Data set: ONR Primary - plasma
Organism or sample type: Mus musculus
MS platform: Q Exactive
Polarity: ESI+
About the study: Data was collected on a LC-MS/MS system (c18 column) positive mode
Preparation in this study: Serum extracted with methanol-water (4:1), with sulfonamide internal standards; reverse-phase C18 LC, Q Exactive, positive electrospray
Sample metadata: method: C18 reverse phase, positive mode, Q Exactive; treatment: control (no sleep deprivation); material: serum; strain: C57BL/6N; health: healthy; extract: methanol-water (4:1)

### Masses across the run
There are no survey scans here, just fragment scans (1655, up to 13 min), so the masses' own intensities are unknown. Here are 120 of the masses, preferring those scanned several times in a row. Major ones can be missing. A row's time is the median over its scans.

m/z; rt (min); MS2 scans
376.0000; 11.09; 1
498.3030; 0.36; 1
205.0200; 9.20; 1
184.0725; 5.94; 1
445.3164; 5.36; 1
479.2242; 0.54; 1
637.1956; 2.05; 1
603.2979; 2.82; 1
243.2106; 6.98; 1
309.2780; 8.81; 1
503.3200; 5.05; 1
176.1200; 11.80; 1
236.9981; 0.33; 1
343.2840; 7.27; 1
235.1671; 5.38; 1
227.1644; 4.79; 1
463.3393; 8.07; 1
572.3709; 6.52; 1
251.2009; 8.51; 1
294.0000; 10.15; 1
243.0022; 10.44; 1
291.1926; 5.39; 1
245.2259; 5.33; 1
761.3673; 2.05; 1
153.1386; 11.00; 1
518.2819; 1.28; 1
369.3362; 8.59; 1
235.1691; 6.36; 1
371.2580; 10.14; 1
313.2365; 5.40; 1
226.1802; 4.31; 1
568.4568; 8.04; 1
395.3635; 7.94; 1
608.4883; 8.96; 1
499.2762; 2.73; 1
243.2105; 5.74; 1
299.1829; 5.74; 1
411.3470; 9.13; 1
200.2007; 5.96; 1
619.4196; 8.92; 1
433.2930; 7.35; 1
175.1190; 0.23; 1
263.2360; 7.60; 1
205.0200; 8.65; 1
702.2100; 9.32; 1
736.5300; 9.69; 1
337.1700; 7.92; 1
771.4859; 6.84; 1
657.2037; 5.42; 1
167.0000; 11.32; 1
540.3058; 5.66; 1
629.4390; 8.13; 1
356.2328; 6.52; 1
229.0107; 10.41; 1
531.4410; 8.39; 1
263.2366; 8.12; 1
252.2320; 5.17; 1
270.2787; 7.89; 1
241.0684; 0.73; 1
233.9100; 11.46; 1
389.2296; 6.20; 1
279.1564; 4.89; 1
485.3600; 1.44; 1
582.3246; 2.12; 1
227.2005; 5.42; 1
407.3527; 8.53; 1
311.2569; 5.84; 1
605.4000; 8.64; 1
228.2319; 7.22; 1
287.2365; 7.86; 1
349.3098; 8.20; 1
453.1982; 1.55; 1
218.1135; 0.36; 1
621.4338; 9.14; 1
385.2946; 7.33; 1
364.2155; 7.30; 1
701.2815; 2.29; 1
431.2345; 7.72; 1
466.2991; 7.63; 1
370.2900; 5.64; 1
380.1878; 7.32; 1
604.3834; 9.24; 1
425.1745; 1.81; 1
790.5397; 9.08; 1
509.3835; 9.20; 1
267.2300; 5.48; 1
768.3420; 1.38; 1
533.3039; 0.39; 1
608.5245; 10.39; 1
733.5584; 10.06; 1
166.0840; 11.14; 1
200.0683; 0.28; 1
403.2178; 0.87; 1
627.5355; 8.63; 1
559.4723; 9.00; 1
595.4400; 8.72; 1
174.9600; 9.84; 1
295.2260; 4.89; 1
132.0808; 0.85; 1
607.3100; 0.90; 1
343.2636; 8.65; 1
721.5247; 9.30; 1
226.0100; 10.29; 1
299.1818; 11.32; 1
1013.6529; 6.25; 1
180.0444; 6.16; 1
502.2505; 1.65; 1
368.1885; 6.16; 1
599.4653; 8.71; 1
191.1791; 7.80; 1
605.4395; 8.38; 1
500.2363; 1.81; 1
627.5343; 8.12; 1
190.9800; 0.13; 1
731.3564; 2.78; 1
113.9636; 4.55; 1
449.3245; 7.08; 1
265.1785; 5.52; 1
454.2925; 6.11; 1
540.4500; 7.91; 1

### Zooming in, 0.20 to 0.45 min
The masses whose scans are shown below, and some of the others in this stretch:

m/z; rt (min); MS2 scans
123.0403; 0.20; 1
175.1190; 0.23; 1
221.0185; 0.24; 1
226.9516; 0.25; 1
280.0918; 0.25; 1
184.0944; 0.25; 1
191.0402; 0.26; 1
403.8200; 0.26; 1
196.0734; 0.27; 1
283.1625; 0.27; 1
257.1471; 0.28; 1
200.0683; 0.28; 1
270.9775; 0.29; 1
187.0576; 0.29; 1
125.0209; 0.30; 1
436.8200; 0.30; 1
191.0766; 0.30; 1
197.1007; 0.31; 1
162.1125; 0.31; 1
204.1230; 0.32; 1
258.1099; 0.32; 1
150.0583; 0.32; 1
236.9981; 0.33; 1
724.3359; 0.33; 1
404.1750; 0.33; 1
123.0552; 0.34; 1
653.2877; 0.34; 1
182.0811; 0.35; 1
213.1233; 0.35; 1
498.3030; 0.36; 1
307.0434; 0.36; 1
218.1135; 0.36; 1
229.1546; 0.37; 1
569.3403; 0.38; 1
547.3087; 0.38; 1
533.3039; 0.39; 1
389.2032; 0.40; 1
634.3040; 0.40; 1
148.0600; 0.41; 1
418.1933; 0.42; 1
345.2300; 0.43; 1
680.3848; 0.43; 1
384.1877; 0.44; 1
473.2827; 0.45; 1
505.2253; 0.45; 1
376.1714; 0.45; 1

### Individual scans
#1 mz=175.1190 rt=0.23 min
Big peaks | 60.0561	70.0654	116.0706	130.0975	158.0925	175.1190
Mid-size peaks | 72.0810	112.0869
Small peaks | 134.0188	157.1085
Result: [M+H]+ of Arginine (C6H14N4O2); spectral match. N=C(N)NCCCC(N)C(=O)O A positional isomer or stereoisomer could give the same spectrum. Compound class: Carboxylic acids and derivatives.
Peak assignments: 70.0654 C4H8N+ (C2H7N3O2 lost) | 72.0810 C4H10N+ (C2H5N3O2 lost) | 112.0869 C5H10N3+ (CH5NO2 lost) | 116.0706 C5H10NO2+ (piece *CCCC(N)C(=O)O) | 130.0975 C5H12N3O+ (CH3NO lost) | 157.1085 C6H13N4O+ (H2O lost) | 158.0925 C6H12N3O2+ (NH3 lost) | 175.1190 C6H15N4O2+ (precursor)

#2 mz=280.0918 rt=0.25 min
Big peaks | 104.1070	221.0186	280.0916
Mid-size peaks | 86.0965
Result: C8H20NO6P, seen as [M+Na]+; assigned to Glycero-3-phosphocholine, C[N+](C)(C)CCOP(=O)([O-])OCC(O)CO. Confidence 0.98. Class: Glycerophospholipids.
Candidates for C8H20NO6P [M+Na]+, with the chance of each: Glycero-3-phosphocholine, C[N+](C)(C)CCOP(=O)([O-])OCC(O)CO, p=0.98 | not listed, p=0.02
Peak assignments: 86.0965 C5H12N+ (C3H8NaO6P lost) | 104.1070 C5H14NO+ choline | 221.0186 C5H11NaO6P+ (piece *CCOP(=O)([O-])OCC(O)CO) | 280.0916 C8H20NNaO6P+ (precursor)

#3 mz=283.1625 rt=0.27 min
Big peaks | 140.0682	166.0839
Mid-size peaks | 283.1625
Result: Ranked ion formulas (unconfirmed): C12H24N2NaO4+ 0.08.

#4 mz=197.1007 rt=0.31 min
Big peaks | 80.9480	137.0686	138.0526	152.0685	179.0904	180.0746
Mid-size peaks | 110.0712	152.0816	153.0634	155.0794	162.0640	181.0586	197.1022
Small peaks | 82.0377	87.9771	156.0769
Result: Elutes with scan 1, and the two masses fit one molecule, C6H14N4O2, as [M+H]+ there and [M+Na]+ here. So this ion is probably C6H14N4NaO2+.
Candidates for C6H14N4O2 [M+Na]+, with the chance of each: Arginine, NC(N)=NCCCC(N)C(=O)O, p=0.28 | not listed, p=0.72
Peak assignments: 110.0712 C5H8N3+ | 137.0686 C5H10N2NaO+ (CH4N2O lost) | 138.0526 C5H9NNaO2+ (CH5N3 lost) | 153.0634 C5H10N2NaO2+ (CH4N2 lost) | 155.0794 C5H12N2NaO2+ (CH2N2 lost) | 179.0904 C6H12N4NaO+ (H2O lost) | 180.0746 C6H11N3NaO2+ (NH3 lost) | 197.1022 C6H14N4NaO2+ (precursor)

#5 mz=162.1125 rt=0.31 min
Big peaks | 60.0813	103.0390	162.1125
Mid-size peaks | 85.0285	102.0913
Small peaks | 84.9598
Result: Ion formula C7H16NO3+; adduct and structure open. Confidence 1.00.
Peak assignments: 60.0813 C3H10N+ (C4H6O3 lost) | 85.0285 C4H5O2+ | 102.0913 C5H12NO+ (C2H4O2 lost) | 103.0390 C4H7O3+ (C3H9N lost) | 162.1125 C7H16NO3+ (precursor)

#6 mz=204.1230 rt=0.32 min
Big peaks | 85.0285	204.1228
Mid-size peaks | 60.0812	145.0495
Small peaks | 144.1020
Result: Putatively Acetylcarnitine (C9H18NO4, [M]+): CC(=O)OC(CC(=O)O)C[N+](C)(C)C.
Peak assignments: 60.0812 C3H10N+ protonated trimethylamine | 85.0285 C4H5O2+ acylcarnitine marker | 144.1020 C7H14NO2+ (C2H4O2 lost) | 145.0495 C6H9O4+ (piece *CC(CC(=O)O)OC(C)=O) | 204.1228 C9H18NO4+ (precursor)

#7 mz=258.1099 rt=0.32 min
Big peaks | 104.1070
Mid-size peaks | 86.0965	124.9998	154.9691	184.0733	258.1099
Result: Comes out with scan 2, and the two masses fit one molecule, C8H20NO6P, as [M+Na]+ there and [M+H]+ here. Without that clue: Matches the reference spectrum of Glycero-3-phosphocholine. Formula C8H21NO6P, ion [M]+, structure C[N+](C)(C)CCOP(=O)(O)OCC(O)CO. A positional isomer or stereoisomer could give the same spectrum.
Peak assignments: 86.0965 C5H12N+ (C3H9O6P lost) | 104.1070 C5H14NO+ (C3H7O5P lost) | 124.9998 C2H6O4P+ (C6H15NO2 lost) | 184.0733 C5H15NO4P+ (C3H6O2 lost) | 258.1099 C8H21NO6P+ (precursor)

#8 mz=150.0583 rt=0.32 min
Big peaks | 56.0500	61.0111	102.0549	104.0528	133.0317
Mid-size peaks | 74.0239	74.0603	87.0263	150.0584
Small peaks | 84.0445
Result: Neutral formula C5H11NO2S ([M+H]+); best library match Methionine, SMILES CSCCC(N)C(=O)O. Regioisomers cannot be ruled out by MS2. Belongs to Carboxylic acids and derivatives.
Peak assignments: 56.0500 C3H6N+ (C2H6O2S lost) | 61.0111 C2H5S+ (C3H7NO2 lost) | 74.0239 C2H4NO2+ (C3H8S lost) | 74.0603 C3H8NO+ (C2H4OS lost) | 84.0445 C4H6NO+ | 87.0263 C4H7S+ (CH5NO2 lost) | 102.0549 C4H8NO2+ (CH4S lost) | 104.0528 C4H10NS+ (CH2O2 lost) | 133.0317 C5H9O2S+ (NH3 lost) | 150.0584 C5H12NO2S+ (precursor)

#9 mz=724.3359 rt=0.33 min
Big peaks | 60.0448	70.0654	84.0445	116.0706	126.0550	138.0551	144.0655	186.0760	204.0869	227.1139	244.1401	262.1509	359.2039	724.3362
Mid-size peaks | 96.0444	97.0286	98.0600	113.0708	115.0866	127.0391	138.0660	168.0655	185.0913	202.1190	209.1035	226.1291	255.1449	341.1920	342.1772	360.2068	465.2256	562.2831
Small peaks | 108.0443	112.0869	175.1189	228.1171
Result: Likely formula C28H49N7O15 ([M+H]+, ion C28H50N7O15+). Confidence 0.94.
Peak assignments: 60.0448 C2H6NO+ | 70.0654 C4H8N+ | 84.0445 C4H6NO+ | 96.0444 C5H6NO+ | 97.0286 C5H5O2+ | 98.0600 C5H8NO+ | 108.0443 C6H6NO+ | 112.0869 C5H10N3+ | 113.0708 C5H9N2O+ | 115.0866 C5H11N2O+ | 116.0706 C5H10NO2+ | 126.0550 C6H8NO2+ | 127.0391 C6H7O3+ | 138.0551 C7H8NO2+ | 138.0660 C6H8N3O+ | 144.0655 C6H10NO3+ | 168.0655 C8H10NO3+ | 175.1189 C6H15N4O2+ | 185.0913 C8H13N2O3+ | 186.0760 C8H12NO4+ | 202.1190 C8H16N3O3+ | 204.0869 C8H14NO5+ | 209.1035 C9H13N4O2+ | 227.1139 C9H15N4O3+ | 244.1401 C9H18N5O3+ | 262.1509 C9H20N5O4+ | 562.2831 C22H40N7O10+ (C6H10O5 lost) | 724.3362 C28H50N7O15+ (precursor)

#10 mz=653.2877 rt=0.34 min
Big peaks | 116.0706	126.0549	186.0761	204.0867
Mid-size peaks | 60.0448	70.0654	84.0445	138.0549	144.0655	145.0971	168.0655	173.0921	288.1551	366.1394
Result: Likely formula C26H44N4O15 ([M+H]+, ion C26H45N4O15+). Confidence 0.97. Class: Polypeptides.
Candidates for C26H44N4O15 [M+H]+, with the chance of each: CC(=O)NC1C(OC(C)C(N)C(=O)NC(C)C(=O)N2CCCC2C(=O)O)OC(CO)C(O)C1OC1OC(CO)C(O)C(O)C1O (in silico), p=0.18 | not listed, p=0.82
Peak assignments: 60.0448 C2H6NO+ | 70.0654 C4H8N+ | 84.0445 C4H6NO+ | 116.0706 C5H10NO2+ | 126.0549 C6H8NO2+ | 138.0549 C7H8NO2+ | 144.0655 C6H10NO3+ | 145.0971 C6H13N2O2+ | 168.0655 C8H10NO3+ | 173.0921 C7H13N2O3+ | 186.0761 C8H12NO4+ | 204.0867 C8H14NO5+ | 288.1551 C12H22N3O5+ | 366.1394 C14H24NO10+

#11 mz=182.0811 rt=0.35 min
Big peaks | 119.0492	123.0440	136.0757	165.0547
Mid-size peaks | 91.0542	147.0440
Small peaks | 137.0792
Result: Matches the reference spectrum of Tyrosine. Formula C9H11NO3, ion [M+H]+, structure NC(Cc1ccc(O)cc1)C(=O)O. Stereochemistry is not determined.
Peak assignments: 91.0542 C7H7+ (C2H5NO3 lost) | 119.0492 C8H7O+ (CH5NO2 lost) | 123.0440 C7H7O2+ (C2H5NO lost) | 136.0757 C8H10NO+ (CH2O2 lost) | 147.0440 C9H7O2+ (H2O + NH3 lost) | 165.0547 C9H9O3+ (NH3 lost)

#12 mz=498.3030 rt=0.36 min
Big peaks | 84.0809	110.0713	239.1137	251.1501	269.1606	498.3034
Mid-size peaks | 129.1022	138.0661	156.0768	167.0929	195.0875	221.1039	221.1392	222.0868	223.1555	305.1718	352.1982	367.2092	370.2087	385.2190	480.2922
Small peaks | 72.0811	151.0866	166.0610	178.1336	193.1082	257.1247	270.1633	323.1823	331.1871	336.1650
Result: Likely formula C22H39N7O6 ([M+H]+, ion C22H40N7O6+). Confidence 0.77.
Peak assignments: 84.0809 C5H10N+ | 110.0713 C5H8N3+ | 129.1022 C6H13N2O+ | 138.0661 C6H8N3O+ | 151.0866 C8H11N2O+ | 156.0768 C6H10N3O2+ | 167.0929 C7H11N4O+ | 193.1082 C9H13N4O+ | 195.0875 C8H11N4O2+ | 221.1039 C10H13N4O2+ | 222.0868 C10H12N3O3+ | 223.1555 C11H19N4O+ | 239.1137 C10H15N4O3+ | 251.1501 C12H19N4O2+ | 269.1606 C12H21N4O3+ | 331.1871 C15H27N2O6+ (C7H13N5 lost) | 352.1982 C16H26N5O4+ (C6H14N2O2 lost) | 367.2092 C16H27N6O4+ (C6H13NO2 lost) | 370.2087 C16H28N5O5+ (C6H12N2O lost) | 385.2190 C16H29N6O5+ (C6H11NO lost) | 480.2922 C22H38N7O5+ (H2O lost) | 498.3034 C22H40N7O6+ (precursor)

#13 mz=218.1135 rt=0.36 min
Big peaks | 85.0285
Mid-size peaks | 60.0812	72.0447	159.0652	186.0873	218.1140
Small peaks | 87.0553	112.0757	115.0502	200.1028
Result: Ion formula C8H16N3O4+; adduct and structure open. Confidence 0.98.
Peak assignments: 60.0812 C3H10N+ (C5H6N2O4 lost) | 72.0447 C3H6NO+ (C5H10N2O3 lost) | 85.0285 C4H5O2+ (C4H11N3O2 lost) | 115.0502 C4H7N2O2+ (C4H9NO2 lost) | 159.0652 C7H11O4+ (CH5N3 lost) | 186.0873 C7H12N3O3+ (CH4O lost) | 200.1028 C8H14N3O3+ (H2O lost) | 218.1140 C8H16N3O4+ (precursor)

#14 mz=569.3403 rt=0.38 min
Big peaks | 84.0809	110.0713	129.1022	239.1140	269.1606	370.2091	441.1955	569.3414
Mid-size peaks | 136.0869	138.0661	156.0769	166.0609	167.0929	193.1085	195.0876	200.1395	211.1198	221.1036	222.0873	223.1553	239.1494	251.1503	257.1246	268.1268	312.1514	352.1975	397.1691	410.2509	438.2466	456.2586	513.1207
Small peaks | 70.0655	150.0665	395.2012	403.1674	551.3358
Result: Best ion formula, uncertain: C25H45N8O7+. Confidence 0.56.
Peak assignments: 70.0655 C4H8N+ | 84.0809 C5H10N+ | 110.0713 C5H8N3+ | 129.1022 C6H13N2O+ | 136.0869 C7H10N3+ | 138.0661 C6H8N3O+ | 150.0665 C7H8N3O+ | 156.0769 C6H10N3O2+ | 166.0609 C7H8N3O2+ | 167.0929 C7H11N4O+ | 193.1085 C9H13N4O+ | 195.0876 C8H11N4O2+ | 200.1395 C9H18N3O2+ | 211.1198 C9H15N4O2+ | 221.1036 C10H13N4O2+ | 222.0873 C10H12N3O3+ | 223.1553 C11H19N4O+ | 239.1140 C10H15N4O3+ | 251.1503 C12H19N4O2+ | 257.1246 C10H17N4O4+ | 312.1514 C9H22N5O7+ | 352.1975 C16H26N5O4+ | 370.2091 C16H28N5O5+ (C9H17N3O2 lost) | 395.2012 C12H27N8O7+ (C13H18 lost) | 397.1691 C15H23N7O6+• | 403.1674 C13H23N8O7+ (C12H22 lost) | 410.2509 C18H32N7O4+ (C7H13NO3 lost) | 438.2466 C19H32N7O5+ (C6H13NO2 lost) | 441.1955 C17H27N7O7+• | 569.3414 C25H45N8O7+ (precursor)

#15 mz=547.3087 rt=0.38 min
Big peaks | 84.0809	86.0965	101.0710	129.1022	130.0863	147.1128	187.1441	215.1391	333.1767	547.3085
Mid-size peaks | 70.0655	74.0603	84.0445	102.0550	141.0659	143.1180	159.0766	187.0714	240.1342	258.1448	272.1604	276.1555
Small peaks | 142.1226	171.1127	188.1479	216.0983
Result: Likely formula C23H42N6O9 ([M+H]+, ion C23H43N6O9+). Confidence 1.00. Class: Polypeptides.
Peak assignments: 70.0655 C4H8N+ | 74.0603 C3H8NO+ | 84.0445 C4H6NO+ | 84.0809 C5H10N+ | 86.0965 C5H12N+ | 101.0710 C4H9N2O+ | 102.0550 C4H8NO2+ | 129.1022 C6H13N2O+ | 130.0863 C6H12NO2+ | 141.0659 C6H9N2O2+ | 143.1180 C7H15N2O+ | 147.1128 C6H15N2O2+ | 159.0766 C6H11N2O3+ | 171.1127 C8H15N2O2+ | 187.0714 C7H11N2O4+ | 187.1441 C9H19N2O2+ | 215.1391 C10H19N2O3+ | 240.1342 C11H18N3O3+ | 258.1448 C11H20N3O4+ | 272.1604 C12H22N3O4+ | 276.1555 C11H22N3O5+ | 333.1767 C13H25N4O6+ | 547.3085 C23H43N6O9+ (precursor)

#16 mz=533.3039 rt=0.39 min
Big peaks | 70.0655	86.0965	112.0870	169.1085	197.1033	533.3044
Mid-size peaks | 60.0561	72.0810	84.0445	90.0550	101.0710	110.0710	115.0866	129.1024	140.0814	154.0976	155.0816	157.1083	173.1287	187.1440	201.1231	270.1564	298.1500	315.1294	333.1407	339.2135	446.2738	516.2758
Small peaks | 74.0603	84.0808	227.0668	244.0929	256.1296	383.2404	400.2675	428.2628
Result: Best formula C21H40N8O8 as [M+H]+; not identified further.
Peak assignments: 70.0655 C4H8N+ | 72.0810 C4H10N+ | 74.0603 C3H8NO+ | 84.0445 C4H6NO+ | 84.0808 C5H10N+ | 86.0965 C5H12N+ | 90.0550 C3H8NO2+ | 101.0710 C4H9N2O+ | 110.0710 C5H8N3+ | 112.0870 C5H10N3+ | 115.0866 C5H11N2O+ | 129.1024 C6H13N2O+ | 140.0814 C6H10N3O+ | 154.0976 C7H12N3O+ | 155.0816 C7H11N2O2+ | 157.1083 C6H13N4O+ | 169.1085 C7H13N4O+ | 173.1287 C8H17N2O2+ | 187.1440 C9H19N2O2+ | 197.1033 C8H13N4O2+ | 201.1231 C9H17N2O3+ | 244.0929 C9H14N3O5+ | 270.1564 C11H20N5O3+ | 315.1294 C12H19N4O6+ | 333.1407 C12H21N4O7+ | 400.2675 C17H34N7O4+ (C4H7NO4 lost) | 516.2758 C21H38N7O8+ (NH3 lost) | 533.3044 C21H41N8O8+ (precursor)

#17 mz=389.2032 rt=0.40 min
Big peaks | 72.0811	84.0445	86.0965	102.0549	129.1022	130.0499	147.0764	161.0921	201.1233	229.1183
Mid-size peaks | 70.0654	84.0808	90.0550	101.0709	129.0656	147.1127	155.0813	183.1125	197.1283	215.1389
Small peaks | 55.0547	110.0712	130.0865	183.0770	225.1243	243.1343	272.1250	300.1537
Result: Likely formula C16H28N4O7 ([M+H]+, ion C16H29N4O7+). Confidence 0.78.
Candidates for C16H28N4O7 [M+H]+, with the chance of each: Ile-Glu-Gln, CCC(C)C(N)C(=O)NC(CCC(=O)O)C(=O)NC(CCC(N)=O)C(=O)O, p=0.06 | CC(NC(=O)C(C)NC(=O)C(NC(=O)C(N)CCC(=O)O)C(C)C)C(=O)O (in silico), p=0.05 | CC(NC(=O)C(C)NC(=O)C(CCC(=O)O)NC(=O)C(N)C(C)C)C(=O)O (in silico), p=0.04 | not listed, p=0.85
Peak assignments: 55.0547 C4H7+ | 70.0654 C4H8N+ | 72.0811 C4H10N+ | 84.0445 C4H6NO+ | 84.0808 C5H10N+ | 86.0965 C5H12N+ | 90.0550 C3H8NO2+ | 101.0709 C4H9N2O+ | 102.0549 C4H8NO2+ | 129.0656 C5H9N2O2+ | 129.1022 C6H13N2O+ | 130.0499 C5H8NO3+ | 130.0865 C6H12NO2+ | 147.0764 C5H11N2O3+ | 147.1127 C6H15N2O2+ | 155.0813 C7H11N2O2+ | 161.0921 C6H13N2O3+ | 183.1125 C9H15N2O2+ | 197.1283 C10H17N2O2+ (C6H12N2O5 lost) | 201.1233 C9H17N2O3+ (C7H12N2O4 lost) | 215.1389 C10H19N2O3+ (C6H10N2O4 lost) | 225.1243 C11H17N2O3+ (C5H12N2O4 lost) | 229.1183 C10H17N2O4+ (C6H12N2O3 lost)

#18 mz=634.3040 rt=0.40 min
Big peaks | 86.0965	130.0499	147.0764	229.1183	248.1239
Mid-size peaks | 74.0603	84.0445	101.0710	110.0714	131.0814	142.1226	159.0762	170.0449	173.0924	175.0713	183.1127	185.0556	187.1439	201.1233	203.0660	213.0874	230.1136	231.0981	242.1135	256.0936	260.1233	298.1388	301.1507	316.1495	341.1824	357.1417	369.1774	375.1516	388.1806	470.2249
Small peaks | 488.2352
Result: Best ion formula, uncertain: C25H44N7O12+. Confidence 0.52.
Peak assignments: 74.0603 C3H8NO+ | 84.0445 C4H6NO+ | 86.0965 C5H12N+ | 101.0710 C4H9N2O+ | 110.0714 C5H8N3+ | 130.0499 C5H8NO3+ | 131.0814 C5H11N2O2+ | 142.1226 C8H16NO+ | 147.0764 C5H11N2O3+ | 159.0762 C6H11N2O3+ | 170.0449 C7H8NO4+ | 173.0924 C7H13N2O3+ | 175.0713 C6H11N2O4+ | 183.1127 C9H15N2O2+ | 185.0556 C7H9N2O4+ | 187.1439 C9H19N2O2+ | 201.1233 C9H17N2O3+ | 203.0660 C7H11N2O5+ | 213.0874 C9H13N2O4+ | 229.1183 C10H17N2O4+ | 230.1136 C9H16N3O4+ | 242.1135 C10H16N3O4+ | 248.1239 C9H18N3O5+ | 260.1233 C10H18N3O5+ | 298.1388 C13H20N3O5+ | 301.1507 C12H21N4O5+ | 316.1495 C13H22N3O6+ | 341.1824 C15H25N4O5+ | 369.1774 C16H25N4O6+ | 375.1516 C14H23N4O8+ | 388.1806 C14H30NO11+ | 488.2352 C20H34N5O9+ (C5H10N2O3 lost)

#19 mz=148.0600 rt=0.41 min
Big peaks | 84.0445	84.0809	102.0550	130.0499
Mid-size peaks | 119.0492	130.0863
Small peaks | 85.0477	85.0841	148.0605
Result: Level 3: C5H9NO4 | [M+H]+ | glutamic acid or isomer | NC(CCC(=O)O)C(=O)O.
Peak assignments: 84.0445 C4H6NO+ (CH2O2 + H2O lost) | 102.0550 C4H8NO2+ (CH2O2 lost) | 130.0499 C5H8NO3+ (H2O lost) | 148.0605 C5H10NO4+ (precursor)

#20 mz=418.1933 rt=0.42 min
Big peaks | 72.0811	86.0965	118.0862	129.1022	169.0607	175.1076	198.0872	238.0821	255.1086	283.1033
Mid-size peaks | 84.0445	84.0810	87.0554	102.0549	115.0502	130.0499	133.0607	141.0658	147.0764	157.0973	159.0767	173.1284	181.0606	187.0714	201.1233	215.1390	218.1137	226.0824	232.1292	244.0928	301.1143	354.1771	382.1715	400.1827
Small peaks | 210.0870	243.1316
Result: Likely formula C16H27N5O8 ([M+H]+, ion C16H28N5O8+). Confidence 0.98.
Candidates for C16H27N5O8 [M+H]+, with the chance of each: CC(C)C(NC(=O)CNC(=O)CNC(=O)CNC(=O)C(N)CCC(=O)O)C(=O)O (in silico), p=0.21 | not listed, p=0.79
Peak assignments: 72.0811 C4H10N+ | 84.0445 C4H6NO+ | 84.0810 C5H10N+ | 86.0965 C5H12N+ | 87.0554 C3H7N2O+ | 102.0549 C4H8NO2+ | 115.0502 C4H7N2O2+ | 118.0862 C5H12NO2+ | 129.1022 C6H13N2O+ | 130.0499 C5H8NO3+ | 133.0607 C4H9N2O3+ | 141.0658 C6H9N2O2+ | 147.0764 C5H11N2O3+ | 157.0973 C7H13N2O2+ | 159.0767 C6H11N2O3+ | 169.0607 C7H9N2O3+ | 173.1284 C8H17N2O2+ | 175.1076 C7H15N2O3+ | 181.0606 C8H9N2O3+ | 187.0714 C7H11N2O4+ | 198.0872 C8H12N3O3+ | 201.1233 C9H17N2O3+ | 210.0870 C9H12N3O3+ | 215.1390 C10H19N2O3+ | 218.1137 C8H16N3O4+ | 226.0824 C9H12N3O4+ (C7H16N2O4 lost) | 232.1292 C9H18N3O4+ (C7H10N2O4 lost) | 238.0821 C10H12N3O4+ (C6H16N2O4 lost) | 244.0928 C9H14N3O5+ (C7H14N2O3 lost) | 283.1033 C11H15N4O5+ (C5H13NO3 lost) | 301.1143 C11H17N4O6+ (C5H11NO2 lost) | 354.1771 C15H24N5O5+ (CH2O2 + H2O lost) | 382.1715 C16H24N5O6+ (2 H2O lost) | 400.1827 C16H26N5O7+ (H2O lost)

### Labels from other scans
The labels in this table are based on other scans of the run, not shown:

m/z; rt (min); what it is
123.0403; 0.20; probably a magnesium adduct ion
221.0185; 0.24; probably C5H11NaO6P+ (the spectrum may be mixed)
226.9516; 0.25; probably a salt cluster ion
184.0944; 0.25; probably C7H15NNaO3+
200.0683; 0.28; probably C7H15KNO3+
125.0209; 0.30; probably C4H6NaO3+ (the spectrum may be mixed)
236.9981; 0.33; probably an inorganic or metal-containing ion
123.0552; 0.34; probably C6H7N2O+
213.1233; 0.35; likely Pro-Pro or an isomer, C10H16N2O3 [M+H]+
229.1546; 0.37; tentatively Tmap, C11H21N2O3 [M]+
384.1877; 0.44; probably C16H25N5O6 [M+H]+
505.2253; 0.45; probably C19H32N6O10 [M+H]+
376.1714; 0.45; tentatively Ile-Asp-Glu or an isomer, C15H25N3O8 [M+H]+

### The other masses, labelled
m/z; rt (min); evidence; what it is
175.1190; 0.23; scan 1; putatively Arginine, C6H14N4O2 [M+H]+
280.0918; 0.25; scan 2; Glycero-3-phosphocholine, C8H20NO6P [M+Na]+
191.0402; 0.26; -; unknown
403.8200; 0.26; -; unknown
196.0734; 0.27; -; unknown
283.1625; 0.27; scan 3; unknown
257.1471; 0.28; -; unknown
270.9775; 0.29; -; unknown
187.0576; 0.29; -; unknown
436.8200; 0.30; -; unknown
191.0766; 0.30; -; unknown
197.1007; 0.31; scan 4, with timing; probably [M+Na]+ of the molecule that gives 175.1190 (putatively Arginine)
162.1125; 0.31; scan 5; C7H16NO3+
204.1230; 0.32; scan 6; putatively Acetylcarnitine, C9H18NO4 [M]+
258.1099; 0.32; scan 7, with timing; putatively Glycero-3-phosphocholine, C8H21NO6P [M]+, though it may just be [M+H]+ of the molecule that gives 280.0918 (Glycero-3-phosphocholine)
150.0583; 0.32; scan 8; putatively Methionine, C5H11NO2S [M+H]+
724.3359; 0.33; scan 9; probably C28H49N7O15 [M+H]+
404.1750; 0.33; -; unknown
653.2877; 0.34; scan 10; probably C26H44N4O15 [M+H]+
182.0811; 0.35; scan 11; putatively Tyrosine, C9H11NO3 [M+H]+
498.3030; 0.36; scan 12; probably C22H39N7O6 [M+H]+
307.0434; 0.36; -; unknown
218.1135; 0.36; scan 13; C8H16N3O4+
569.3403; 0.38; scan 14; tentatively C25H45N8O7+
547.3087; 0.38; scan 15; probably C23H42N6O9 [M+H]+
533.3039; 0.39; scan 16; probably C21H40N8O8 [M+H]+
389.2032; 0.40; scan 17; probably C16H28N4O7 [M+H]+
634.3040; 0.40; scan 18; tentatively C25H44N7O12+
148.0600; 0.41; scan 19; tentatively glutamic acid or an isomer, C5H9NO4 [M+H]+
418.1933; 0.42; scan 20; probably C16H27N5O8 [M+H]+
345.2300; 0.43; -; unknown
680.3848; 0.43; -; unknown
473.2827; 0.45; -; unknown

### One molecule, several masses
- At 0.23 min, 2 masses probably come from one molecule, putatively Arginine (C6H14N4O2): 175.1190 [M+H]+ and 197.1007 [M+Na]+.